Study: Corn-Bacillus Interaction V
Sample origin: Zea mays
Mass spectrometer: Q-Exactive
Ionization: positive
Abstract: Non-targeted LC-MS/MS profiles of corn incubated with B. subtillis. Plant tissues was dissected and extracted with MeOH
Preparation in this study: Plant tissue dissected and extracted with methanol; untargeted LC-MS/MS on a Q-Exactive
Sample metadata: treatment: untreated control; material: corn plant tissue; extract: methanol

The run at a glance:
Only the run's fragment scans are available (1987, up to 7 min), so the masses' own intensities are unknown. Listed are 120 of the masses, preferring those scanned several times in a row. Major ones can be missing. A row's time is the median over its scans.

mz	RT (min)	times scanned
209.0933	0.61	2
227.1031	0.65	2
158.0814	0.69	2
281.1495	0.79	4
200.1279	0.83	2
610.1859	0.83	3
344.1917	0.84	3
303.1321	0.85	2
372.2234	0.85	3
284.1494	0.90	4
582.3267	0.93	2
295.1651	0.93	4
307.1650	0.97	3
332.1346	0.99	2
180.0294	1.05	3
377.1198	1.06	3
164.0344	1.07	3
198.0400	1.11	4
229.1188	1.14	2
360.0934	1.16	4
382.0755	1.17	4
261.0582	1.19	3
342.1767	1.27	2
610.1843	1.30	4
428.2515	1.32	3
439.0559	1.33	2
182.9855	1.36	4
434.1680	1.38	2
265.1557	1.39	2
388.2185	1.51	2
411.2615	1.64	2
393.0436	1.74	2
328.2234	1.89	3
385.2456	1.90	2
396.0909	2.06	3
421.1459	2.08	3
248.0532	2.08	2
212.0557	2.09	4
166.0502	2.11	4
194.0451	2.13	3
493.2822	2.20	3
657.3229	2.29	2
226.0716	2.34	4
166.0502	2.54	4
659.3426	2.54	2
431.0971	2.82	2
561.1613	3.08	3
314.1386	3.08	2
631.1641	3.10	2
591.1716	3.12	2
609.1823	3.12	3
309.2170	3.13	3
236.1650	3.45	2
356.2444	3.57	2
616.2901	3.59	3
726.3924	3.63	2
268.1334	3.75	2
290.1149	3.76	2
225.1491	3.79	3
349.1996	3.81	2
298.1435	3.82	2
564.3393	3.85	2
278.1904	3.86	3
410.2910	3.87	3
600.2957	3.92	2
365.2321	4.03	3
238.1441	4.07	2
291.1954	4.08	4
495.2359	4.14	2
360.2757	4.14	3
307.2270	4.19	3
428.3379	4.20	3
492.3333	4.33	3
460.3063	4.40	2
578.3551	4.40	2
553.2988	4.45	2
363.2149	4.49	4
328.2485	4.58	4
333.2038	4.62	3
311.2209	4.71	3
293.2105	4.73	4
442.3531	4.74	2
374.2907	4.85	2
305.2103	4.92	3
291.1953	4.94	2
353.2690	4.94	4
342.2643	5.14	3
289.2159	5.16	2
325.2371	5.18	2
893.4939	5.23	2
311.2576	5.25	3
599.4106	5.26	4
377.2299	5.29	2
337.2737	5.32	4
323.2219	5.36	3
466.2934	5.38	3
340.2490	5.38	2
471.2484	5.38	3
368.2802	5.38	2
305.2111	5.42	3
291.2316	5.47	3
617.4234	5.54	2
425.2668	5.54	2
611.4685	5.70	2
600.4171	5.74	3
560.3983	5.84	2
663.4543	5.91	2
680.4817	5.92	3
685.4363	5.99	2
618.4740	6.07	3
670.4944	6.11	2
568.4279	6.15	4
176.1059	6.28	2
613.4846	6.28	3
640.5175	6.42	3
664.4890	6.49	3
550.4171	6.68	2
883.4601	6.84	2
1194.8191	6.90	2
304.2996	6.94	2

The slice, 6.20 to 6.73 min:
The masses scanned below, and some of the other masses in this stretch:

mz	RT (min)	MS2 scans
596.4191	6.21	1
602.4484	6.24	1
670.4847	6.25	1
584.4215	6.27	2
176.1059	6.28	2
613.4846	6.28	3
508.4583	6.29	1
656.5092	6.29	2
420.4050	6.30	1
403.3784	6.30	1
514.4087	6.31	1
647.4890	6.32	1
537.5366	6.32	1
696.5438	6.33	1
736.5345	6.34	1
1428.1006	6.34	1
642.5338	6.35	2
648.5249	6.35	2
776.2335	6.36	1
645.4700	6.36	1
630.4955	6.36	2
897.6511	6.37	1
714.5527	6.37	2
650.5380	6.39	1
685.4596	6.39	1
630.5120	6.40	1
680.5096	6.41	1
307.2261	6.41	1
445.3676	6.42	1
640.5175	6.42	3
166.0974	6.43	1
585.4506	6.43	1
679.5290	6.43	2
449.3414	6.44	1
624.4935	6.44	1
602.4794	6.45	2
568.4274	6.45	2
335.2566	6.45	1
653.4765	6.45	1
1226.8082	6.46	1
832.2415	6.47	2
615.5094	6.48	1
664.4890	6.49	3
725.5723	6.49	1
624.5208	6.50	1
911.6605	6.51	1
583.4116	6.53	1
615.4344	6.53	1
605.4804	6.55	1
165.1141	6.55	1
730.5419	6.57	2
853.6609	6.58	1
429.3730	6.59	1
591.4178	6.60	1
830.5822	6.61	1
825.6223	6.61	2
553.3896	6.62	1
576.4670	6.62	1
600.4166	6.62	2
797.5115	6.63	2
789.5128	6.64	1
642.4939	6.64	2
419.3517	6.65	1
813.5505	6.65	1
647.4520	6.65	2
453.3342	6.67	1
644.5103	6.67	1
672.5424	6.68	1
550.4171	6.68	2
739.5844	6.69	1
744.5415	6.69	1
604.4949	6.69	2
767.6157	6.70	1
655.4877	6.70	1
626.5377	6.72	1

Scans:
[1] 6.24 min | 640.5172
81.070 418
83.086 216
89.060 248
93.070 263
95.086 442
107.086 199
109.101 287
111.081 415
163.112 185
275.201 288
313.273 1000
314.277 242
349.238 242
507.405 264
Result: C37H70NO7+; most likely C37H66O7 as [M+NH4]+. No structure assigned. Confidence 0.74.
Fragment ions: 507.405 C31H55O5+ loss of C6H15NO2 | 349.238 C21H33O4+ | 313.273 C19H37O3+ | 275.201 C18H27O2+ | 163.112 C11H15O+ | 111.081 C7H11O+ | 109.101 C8H13+ | 107.086 C8H11+ | 95.086 C7H11+ | 93.070 C7H9+ | 83.086 C6H11+ | 81.070 C6H9+

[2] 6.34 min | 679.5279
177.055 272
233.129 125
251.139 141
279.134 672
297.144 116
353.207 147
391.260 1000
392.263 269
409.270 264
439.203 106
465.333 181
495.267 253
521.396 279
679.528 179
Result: Formula candidates: C39H71N2O7+, score 0.09.

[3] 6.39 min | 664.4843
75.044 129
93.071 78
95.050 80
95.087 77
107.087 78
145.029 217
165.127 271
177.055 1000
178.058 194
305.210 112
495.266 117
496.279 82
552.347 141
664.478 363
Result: Low-mass fragments fit 95.087 C7H11+, 95.050 C6H7O+, 93.071 C7H9+, 75.044 C3H7O2+.

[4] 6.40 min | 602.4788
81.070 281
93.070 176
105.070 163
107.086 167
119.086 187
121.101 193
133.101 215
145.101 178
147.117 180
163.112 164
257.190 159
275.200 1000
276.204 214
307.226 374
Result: Best ion formula, uncertain: C37H64NO5+. Confidence 0.56.
Fragment ions: 307.226 C19H31O3+ | 275.200 C18H27O2+ | 257.190 C18H25O+ | 163.112 C11H15O+ | 147.117 C11H15+ | 145.101 C11H13+ | 133.101 C10H13+ | 119.086 C9H11+ | 107.086 C8H11+ | 105.070 C8H9+ | 93.070 C7H9+ | 81.070 C6H9+

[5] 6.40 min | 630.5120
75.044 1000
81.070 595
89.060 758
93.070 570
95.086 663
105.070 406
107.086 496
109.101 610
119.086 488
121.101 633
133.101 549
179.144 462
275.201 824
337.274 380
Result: C39H68NO5+; most likely C39H64O5 as [M+NH4]+. No structure assigned. Confidence 0.76.
Fragment ions: 337.274 C21H37O3+ | 275.201 C18H27O2+ | 179.144 C12H19O+ | 133.101 C10H13+ | 119.086 C9H11+ | 109.101 C8H13+ | 107.086 C8H11+ | 105.070 C8H9+ | 95.086 C7H11+ | 93.070 C7H9+ | 81.070 C6H9+ | 75.044 C3H7O2+

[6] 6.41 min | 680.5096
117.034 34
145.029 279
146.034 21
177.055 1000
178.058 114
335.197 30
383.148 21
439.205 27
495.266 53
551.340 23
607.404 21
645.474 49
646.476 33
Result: Best ion formula, uncertain: C37H71NNaO8+. Another ion of the same compound would help confirm this. Confidence 0.81.
Fragment ions: 177.055 C10H9O3+ | 145.029 C9H5O2+

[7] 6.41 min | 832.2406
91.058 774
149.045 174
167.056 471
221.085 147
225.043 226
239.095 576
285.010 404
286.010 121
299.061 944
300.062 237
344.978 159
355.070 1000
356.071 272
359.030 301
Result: Reads as siloxane background ion. Confidence 0.95.

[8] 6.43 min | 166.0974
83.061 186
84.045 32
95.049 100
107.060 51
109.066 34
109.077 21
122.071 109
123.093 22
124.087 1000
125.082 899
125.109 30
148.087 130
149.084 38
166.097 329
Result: C8H12N3O+; most likely C8H11N3O as [M+H]+. No structure assigned. Confidence 0.88.
Fragment ions: 166.097 C8H12N3O+ (precursor) | 148.087 C8H10N3+ loss of H2O | 124.087 C6H10N3+ loss of C2H2O | 122.071 C6H8N3+ loss of C2H4O | 107.060 C6H7N2+ loss of C2H5NO | 95.049 C6H7O+ loss of C2H5N3 | 83.061 C4H7N2+ loss of C4H5NO
Chance of each structure for C8H11N3O [M+H]+: N-(2,5-dimethylpyrimidin-4-yl)acetamide, CC(=O)Nc1nc(C)ncc1C (in silico) (9%) | CC(=O)Nc1cnc(C)nc1C (in silico) (4%) | CC(=O)Nc1nc(C)cnc1C (in silico) (4%) | none of these (83%)

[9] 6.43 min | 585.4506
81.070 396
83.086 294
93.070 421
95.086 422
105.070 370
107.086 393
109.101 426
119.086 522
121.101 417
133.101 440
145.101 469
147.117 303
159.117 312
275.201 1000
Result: Best ion formula, uncertain: C37H61O5+.
Fragment ions: 275.201 C18H27O2+ | 159.117 C12H15+ | 147.117 C11H15+ | 145.101 C11H13+ | 133.101 C10H13+ | 119.086 C9H11+ | 109.101 C8H13+ | 107.086 C8H11+ | 105.070 C8H9+ | 95.086 C7H11+ | 93.070 C7H9+ | 83.086 C6H11+ | 81.070 C6H9+

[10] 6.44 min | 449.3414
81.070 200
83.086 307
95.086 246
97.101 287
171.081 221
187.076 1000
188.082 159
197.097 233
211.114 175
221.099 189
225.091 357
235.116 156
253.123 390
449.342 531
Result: Best ion formula, uncertain: C31H45O2+. Confidence 0.88.
Fragment ions: 449.342 C31H45O2+ (precursor) | 253.123 C17H17O2+ loss of C14H28 | 225.091 C15H13O2+ | 197.097 C14H13O+ | 187.076 C12H11O2+ | 171.081 C12H11O+ | 97.101 C7H13+ | 95.086 C7H11+ | 83.086 C6H11+ | 81.070 C6H9+

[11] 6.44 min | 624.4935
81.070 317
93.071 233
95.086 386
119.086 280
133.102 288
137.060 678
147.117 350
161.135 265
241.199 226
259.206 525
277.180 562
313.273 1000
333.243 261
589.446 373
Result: Low-mass fragments fit 147.117 C11H15+, 133.102 C10H13+, 119.086 C9H11+, 95.086 C7H11+, 93.071 C7H9+, 81.070 C6H9+.

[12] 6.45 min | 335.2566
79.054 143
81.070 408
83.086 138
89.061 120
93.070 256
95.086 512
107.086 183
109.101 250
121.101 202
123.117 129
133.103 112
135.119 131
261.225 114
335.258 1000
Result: Tentatively the lipid MG 18:3 (C21H36O4, [M+H-H2O]+). Confidence 0.68.
Fragment ions: 335.258 C21H35O3+ (precursor) | 123.117 C9H15+ | 109.101 C8H13+ | 107.086 C8H11+ | 95.086 C7H11+ | 93.070 C7H9+ | 83.086 C6H11+ | 81.070 C6H9+ | 79.054 C6H7+

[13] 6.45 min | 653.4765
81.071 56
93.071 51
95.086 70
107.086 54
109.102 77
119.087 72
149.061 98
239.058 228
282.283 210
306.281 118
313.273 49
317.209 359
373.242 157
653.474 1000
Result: Best ion formula, uncertain: C39H66NaO6+. A better scan would help confirm this.

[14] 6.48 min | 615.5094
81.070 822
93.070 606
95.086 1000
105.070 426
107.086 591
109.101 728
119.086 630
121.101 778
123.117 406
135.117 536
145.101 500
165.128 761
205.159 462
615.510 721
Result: Formula candidates: C38H67N2O4+, score 0.47. Low-mass fragments fit 145.101 C11H13+, 135.117 C10H15+, 123.117 C9H15+, 119.086 C9H11+, 109.101 C8H13+, 107.086 C8H11+, 105.070 C8H9+, 95.086 C7H11+, 93.070 C7H9+, 81.070 C6H9+.

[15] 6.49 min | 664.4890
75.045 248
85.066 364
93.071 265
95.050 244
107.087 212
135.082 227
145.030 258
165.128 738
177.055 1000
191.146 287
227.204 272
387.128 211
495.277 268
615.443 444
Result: Low-mass fragments fit 165.128 C11H17O+, 95.050 C6H7O+, 93.071 C7H9+, 85.066 C5H9O+, 75.045 C3H7O2+.

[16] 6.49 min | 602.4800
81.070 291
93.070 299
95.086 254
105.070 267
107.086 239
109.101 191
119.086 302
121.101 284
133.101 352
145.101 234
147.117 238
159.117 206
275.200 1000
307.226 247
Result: Best ion formula, uncertain: C37H64NO5+. Confidence 0.56.
Fragment ions: 307.226 C19H31O3+ | 275.200 C18H27O2+ | 159.117 C12H15+ | 147.117 C11H15+ | 145.101 C11H13+ | 133.101 C10H13+ | 119.086 C9H11+ | 109.101 C8H13+ | 107.086 C8H11+ | 105.070 C8H9+ | 95.086 C7H11+ | 93.070 C7H9+ | 81.070 C6H9+

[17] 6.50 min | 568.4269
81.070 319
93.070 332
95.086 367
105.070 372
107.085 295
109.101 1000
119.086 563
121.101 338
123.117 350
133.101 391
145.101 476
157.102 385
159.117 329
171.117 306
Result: Formula candidates: C38H54N3O+, score 0.09. Low-mass fragments fit 171.117 C13H15+, 159.117 C12H15+, 157.102 C12H13+, 145.101 C11H13+, 133.101 C10H13+, 123.117 C9H15+, 119.086 C9H11+, 109.101 C8H13+, 107.085 C8H11+, 105.070 C8H9+, 95.086 C7H11+, 93.070 C7H9+, 81.070 C6H9+.

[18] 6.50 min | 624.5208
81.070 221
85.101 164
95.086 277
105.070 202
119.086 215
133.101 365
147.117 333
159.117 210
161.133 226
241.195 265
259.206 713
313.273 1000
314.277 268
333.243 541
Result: Best ion formula, uncertain: C37H70NO6+.
Fragment ions: 333.243 C21H33O3+ | 313.273 C19H37O3+ | 259.206 C18H27O+ | 241.195 C18H25+ | 161.133 C12H17+ | 159.117 C12H15+ | 147.117 C11H15+ | 133.101 C10H13+ | 119.086 C9H11+ | 105.070 C8H9+ | 95.086 C7H11+ | 85.101 C6H13+ | 81.070 C6H9+

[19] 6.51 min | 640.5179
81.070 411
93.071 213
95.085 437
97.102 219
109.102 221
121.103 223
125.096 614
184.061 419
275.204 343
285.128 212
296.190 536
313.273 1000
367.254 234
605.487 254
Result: Best ion formula, uncertain: C37H70NO7+. Confidence 0.56.
Fragment ions: 313.273 C19H37O3+ | 184.061 C8H10NO4+ | 125.096 C8H13O+ | 109.102 C8H13+ | 97.102 C7H13+ | 95.085 C7H11+ | 93.071 C7H9+ | 81.070 C6H9+

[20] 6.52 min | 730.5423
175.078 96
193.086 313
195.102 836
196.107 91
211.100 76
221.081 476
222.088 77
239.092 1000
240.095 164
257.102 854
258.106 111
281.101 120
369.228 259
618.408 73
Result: Best ion formula, uncertain: C40H77NO8P+. A better scan would help confirm this. Confidence 0.80.
Fragment ions: 239.092 C12H15O5+ | 221.081 C12H13O4+ | 195.102 C11H15O3+ | 193.086 C11H13O3+

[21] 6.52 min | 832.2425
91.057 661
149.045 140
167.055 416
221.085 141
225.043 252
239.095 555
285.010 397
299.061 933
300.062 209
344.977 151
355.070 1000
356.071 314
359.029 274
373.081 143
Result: Reads as siloxane background ion. Confidence 0.95.

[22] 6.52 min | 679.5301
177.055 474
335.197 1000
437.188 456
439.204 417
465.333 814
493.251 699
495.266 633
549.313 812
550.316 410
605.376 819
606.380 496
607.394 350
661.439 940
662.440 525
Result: No annotation.

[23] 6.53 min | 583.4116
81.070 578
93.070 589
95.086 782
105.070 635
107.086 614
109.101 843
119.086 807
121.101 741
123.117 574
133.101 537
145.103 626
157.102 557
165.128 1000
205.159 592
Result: Best ion formula, uncertain: C40H55O3+. A better scan would help confirm this. Confidence 0.85.
Fragment ions: 205.159 C14H21O+ | 165.128 C11H17O+ | 157.102 C12H13+ | 133.101 C10H13+ | 123.117 C9H15+ | 119.086 C9H11+ | 109.101 C8H13+ | 107.086 C8H11+ | 105.070 C8H9+ | 95.086 C7H11+ | 93.070 C7H9+ | 81.070 C6H9+

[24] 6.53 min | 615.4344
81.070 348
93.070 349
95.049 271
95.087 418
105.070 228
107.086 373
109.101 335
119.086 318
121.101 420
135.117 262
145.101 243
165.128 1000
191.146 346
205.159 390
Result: Low-mass fragments fit 145.101 C11H13+, 135.117 C10H15+, 119.086 C9H11+, 109.101 C8H13+, 107.086 C8H11+, 105.070 C8H9+, 93.070 C7H9+, 81.070 C6H9+.

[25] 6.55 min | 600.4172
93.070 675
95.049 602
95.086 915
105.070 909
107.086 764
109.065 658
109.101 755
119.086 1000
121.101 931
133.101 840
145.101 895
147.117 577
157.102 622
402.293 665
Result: Formula candidates: C36H59NO4P+, score 0.10. Low-mass fragments fit 157.102 C12H13+, 147.117 C11H15+, 145.101 C11H13+, 133.101 C10H13+, 119.086 C9H11+, 109.101 C8H13+, 109.065 C7H9O+, 107.086 C8H11+, 105.070 C8H9+, 95.086 C7H11+, 93.070 C7H9+.

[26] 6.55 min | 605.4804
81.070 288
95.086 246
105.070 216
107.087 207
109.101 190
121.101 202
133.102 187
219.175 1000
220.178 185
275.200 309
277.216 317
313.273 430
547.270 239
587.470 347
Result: Best ion formula, uncertain: C37H65O6+. Confidence 0.78.
Fragment ions: 587.470 C37H63O5+ loss of H2O | 313.273 C19H37O3+ | 277.216 C18H29O2+ | 275.200 C18H27O2+ | 219.175 C15H23O+ | 133.102 C10H13+ | 109.101 C8H13+ | 105.070 C8H9+ | 95.086 C7H11+ | 81.070 C6H9+

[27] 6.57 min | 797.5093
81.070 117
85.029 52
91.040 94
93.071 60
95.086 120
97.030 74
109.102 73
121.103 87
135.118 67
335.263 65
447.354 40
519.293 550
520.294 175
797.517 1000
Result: Low-mass fragments fit 95.086 C7H11+, 93.071 C7H9+, 91.040 C3H7O3+, 85.029 C4H5O2+, 81.070 C6H9+.

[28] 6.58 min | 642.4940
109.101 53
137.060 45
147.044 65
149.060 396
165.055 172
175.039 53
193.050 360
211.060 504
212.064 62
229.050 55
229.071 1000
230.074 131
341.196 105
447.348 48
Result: Best ion formula, uncertain: C36H68NO8+. Confidence 0.67.
Fragment ions: 341.196 C18H29O6+ | 229.071 C10H13O6+ | 229.050 C13H9O4+ | 211.060 C10H11O5+ | 193.050 C10H9O4+ | 175.039 C10H7O3+ | 165.055 C9H9O3+ | 149.060 C9H9O2+ | 147.044 C9H7O2+ | 137.060 C8H9O2+ | 109.101 C8H13+
Chance of each structure for C36H64O8 [M+NH4]+: CC(C)CCCCCCCCCCOC(=O)C1CC(C(=O)O)C(C(=O)O)CC1C(=O)OCCCCCCCCCCC(C)C (11%) | none of these (89%)

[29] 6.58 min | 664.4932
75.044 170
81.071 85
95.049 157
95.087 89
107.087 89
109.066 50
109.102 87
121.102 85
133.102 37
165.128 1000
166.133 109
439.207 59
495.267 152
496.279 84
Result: Low-mass fragments fit 95.087 C7H11+, 95.049 C6H7O+, 81.071 C6H9+, 75.044 C3H7O2+.

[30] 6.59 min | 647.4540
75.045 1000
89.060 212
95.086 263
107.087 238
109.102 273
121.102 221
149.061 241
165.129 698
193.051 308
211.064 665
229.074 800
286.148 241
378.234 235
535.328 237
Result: Low-mass fragments fit 95.086 C7H11+, 89.060 C4H9O2+, 75.045 C3H7O2+. Commonly read as 89.060 (polyethylene glycol unit), though other structures fit.

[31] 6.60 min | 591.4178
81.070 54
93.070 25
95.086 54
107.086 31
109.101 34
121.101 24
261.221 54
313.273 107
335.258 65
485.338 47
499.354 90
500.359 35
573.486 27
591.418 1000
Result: C40H56NaO2+; most likely C40H56O2 as [M+Na]+. No structure assigned. Another ion of the same compound would help confirm this. Confidence 0.87.
Fragment ions: 591.418 C40H56NaO2+ (precursor) | 499.354 C33H48NaO2+ loss of C7H8 | 485.338 C32H46NaO2+ loss of C8H10 | 261.221 C18H29O+ | 109.101 C8H13+ | 107.086 C8H11+ | 95.086 C7H11+ | 93.070 C7H9+ | 81.070 C6H9+

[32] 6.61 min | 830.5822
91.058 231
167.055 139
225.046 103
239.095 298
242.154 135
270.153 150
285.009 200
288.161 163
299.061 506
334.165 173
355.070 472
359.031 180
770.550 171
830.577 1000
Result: Unknown.

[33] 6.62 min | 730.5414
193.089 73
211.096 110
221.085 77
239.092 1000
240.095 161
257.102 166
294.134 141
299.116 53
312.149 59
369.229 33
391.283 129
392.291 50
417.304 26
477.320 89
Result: [M+H]+ of C40H76NO8P; a weak lead is PE-NMe(16:1(9Z)/18:1(11Z)), CCCCCCC=CCCCCCCCCCC(=O)OC(COC(=O)CCCCCCCC=CCCCCCC)COP(=O)(O)OCCNC or something close to it. A better scan would help confirm this. Confidence 0.51.
Fragment ions: 392.291 C20H43NO4P+ | 391.283 C24H39O4+ | 294.134 C15H20NO5+ | 239.092 C12H15O5+ | 211.096 C11H15O4+

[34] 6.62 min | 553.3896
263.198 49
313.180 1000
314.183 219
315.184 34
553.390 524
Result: C30H58NaO5S+; most likely C30H58O5S as [M+Na]+. No structure assigned. Confidence 0.71.
Fragment ions: 553.390 C30H58NaO5S+ (precursor) | 313.180 C15H30NaO3S+ | 263.198 C15H28NaO2+
Chance of each structure for C30H58O5S [M+Na]+: Didodecyl 3,3'-sulphinylbispropionate, CCCCCCCCCCCCOC(=O)CC[S+]([O-])CCC(=O)OCCCCCCCCCCCC (37%) | none of these (63%)

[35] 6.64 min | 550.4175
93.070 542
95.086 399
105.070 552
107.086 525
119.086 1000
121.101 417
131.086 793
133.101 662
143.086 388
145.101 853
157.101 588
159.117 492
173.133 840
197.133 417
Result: Low-mass fragments fit 173.133 C13H17+, 159.117 C12H15+, 157.101 C12H13+, 145.101 C11H13+, 143.086 C11H11+, 133.101 C10H13+, 131.086 C10H11+, 119.086 C9H11+, 107.086 C8H11+, 105.070 C8H9+, 95.086 C7H11+, 93.070 C7H9+.

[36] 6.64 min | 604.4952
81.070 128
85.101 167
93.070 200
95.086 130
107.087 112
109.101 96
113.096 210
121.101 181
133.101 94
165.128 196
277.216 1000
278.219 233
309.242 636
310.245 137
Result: C37H66NO5+; most likely C37H62O5 as [M+NH4]+. No structure assigned. Confidence 0.78.
Fragment ions: 309.242 C19H33O3+ | 277.216 C18H29O2+ | 165.128 C11H17O+ | 133.101 C10H13+ | 113.096 C7H13O+ | 109.101 C8H13+ | 95.086 C7H11+ | 93.070 C7H9+ | 85.101 C6H13+ | 81.070 C6H9+

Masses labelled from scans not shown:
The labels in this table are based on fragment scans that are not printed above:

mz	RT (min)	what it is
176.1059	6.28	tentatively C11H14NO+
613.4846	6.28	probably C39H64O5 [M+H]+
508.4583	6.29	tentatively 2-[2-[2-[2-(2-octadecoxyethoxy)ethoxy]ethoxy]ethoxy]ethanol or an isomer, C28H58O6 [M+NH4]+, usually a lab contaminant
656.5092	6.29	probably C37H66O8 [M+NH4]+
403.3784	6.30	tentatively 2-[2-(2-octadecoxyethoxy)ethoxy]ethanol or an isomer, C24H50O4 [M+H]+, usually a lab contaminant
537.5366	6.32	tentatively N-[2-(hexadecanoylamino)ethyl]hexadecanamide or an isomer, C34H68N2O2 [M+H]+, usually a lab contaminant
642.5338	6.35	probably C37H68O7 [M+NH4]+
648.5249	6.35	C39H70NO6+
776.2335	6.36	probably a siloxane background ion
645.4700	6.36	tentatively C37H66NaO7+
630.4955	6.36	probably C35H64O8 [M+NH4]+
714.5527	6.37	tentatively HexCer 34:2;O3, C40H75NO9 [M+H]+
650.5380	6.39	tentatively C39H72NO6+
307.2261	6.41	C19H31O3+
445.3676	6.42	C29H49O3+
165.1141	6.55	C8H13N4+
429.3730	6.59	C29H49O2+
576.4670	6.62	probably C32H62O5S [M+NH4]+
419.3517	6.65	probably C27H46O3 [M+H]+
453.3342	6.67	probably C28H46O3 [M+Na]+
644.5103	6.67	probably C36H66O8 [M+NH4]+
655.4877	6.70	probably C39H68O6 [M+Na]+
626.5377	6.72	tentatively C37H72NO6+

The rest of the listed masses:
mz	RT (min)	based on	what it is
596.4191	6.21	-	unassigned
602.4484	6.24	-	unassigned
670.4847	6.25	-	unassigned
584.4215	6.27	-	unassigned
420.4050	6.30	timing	probably [M+NH4]+ of the molecule that gives 403.3784 (tentatively 2-[2-(2-octadecoxyethoxy)ethoxy]ethanol or an isomer), usually a lab contaminant
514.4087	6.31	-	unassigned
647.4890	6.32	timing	probably [M+Na]+ of the molecule that gives 642.5338 (C37H68O7)
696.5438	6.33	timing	probably [M+H-H2O]+ of the molecule that gives 714.5527 (tentatively HexCer 34:2;O3)
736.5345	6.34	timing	probably [M+Na]+ of the molecule that gives 714.5527 (tentatively HexCer 34:2;O3)
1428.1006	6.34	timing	probably [2M+H]+ of the molecule that gives 714.5527 (tentatively HexCer 34:2;O3)
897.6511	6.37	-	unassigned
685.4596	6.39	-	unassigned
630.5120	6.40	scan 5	probably C39H64O5 [M+NH4]+
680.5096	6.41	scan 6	tentatively C37H71NNaO8+
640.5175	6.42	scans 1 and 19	probably C37H66O7 [M+NH4]+
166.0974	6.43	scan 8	probably C8H11N3O [M+H]+
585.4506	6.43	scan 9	tentatively C37H61O5+
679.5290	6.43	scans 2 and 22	unassigned
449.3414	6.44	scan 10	tentatively C31H45O2+
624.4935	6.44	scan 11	unassigned
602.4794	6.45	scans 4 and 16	tentatively C37H64NO5+
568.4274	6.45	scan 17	unassigned
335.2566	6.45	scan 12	tentatively MG 18:3, C21H36O4 [M+H-H2O]+
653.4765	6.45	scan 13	tentatively C39H66NaO6+
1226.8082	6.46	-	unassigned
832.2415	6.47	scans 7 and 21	probably a siloxane background ion
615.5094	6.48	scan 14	unassigned
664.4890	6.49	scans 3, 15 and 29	unassigned
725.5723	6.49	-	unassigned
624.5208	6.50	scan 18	tentatively C37H70NO6+
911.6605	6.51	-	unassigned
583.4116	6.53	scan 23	tentatively C40H55O3+
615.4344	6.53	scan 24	unassigned
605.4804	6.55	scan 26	tentatively C37H65O6+
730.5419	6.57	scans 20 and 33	tentatively PE-NMe(16:1(9Z)/18:1(11Z)) or an isomer, C40H76NO8P [M+H]+
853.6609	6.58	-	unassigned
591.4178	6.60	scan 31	probably C40H56O2 [M+Na]+
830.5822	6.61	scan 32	unassigned
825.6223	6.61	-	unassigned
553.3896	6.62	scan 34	probably C30H58O5S [M+Na]+
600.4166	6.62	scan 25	unassigned
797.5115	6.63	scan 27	unassigned
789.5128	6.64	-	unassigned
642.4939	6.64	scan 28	tentatively C36H68NO8+
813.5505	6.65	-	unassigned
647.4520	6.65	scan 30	unassigned
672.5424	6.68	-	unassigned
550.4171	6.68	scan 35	unassigned
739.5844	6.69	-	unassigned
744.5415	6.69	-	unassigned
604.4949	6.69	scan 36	probably C37H62O5 [M+NH4]+
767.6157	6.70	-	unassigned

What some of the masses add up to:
- At 6.30 min, 2 masses probably come from one molecule, tentatively 2-[2-(2-octadecoxyethoxy)ethoxy]ethanol or an isomer (C24H50O4), usually a lab contaminant: 403.3784 [M+H]+ and 420.4050 [M+NH4]+.
- At 6.35 min, 2 masses probably come from one molecule, C37H68O7: 642.5338 [M+NH4]+ and 647.4890 [M+Na]+.
- At 6.37 min, 4 masses probably come from one molecule, tentatively HexCer 34:2;O3 (C40H75NO9): 714.5527 [M+H]+, 736.5345 [M+Na]+, 696.5438 [M+H-H2O]+ and 1428.1006 [2M+H]+.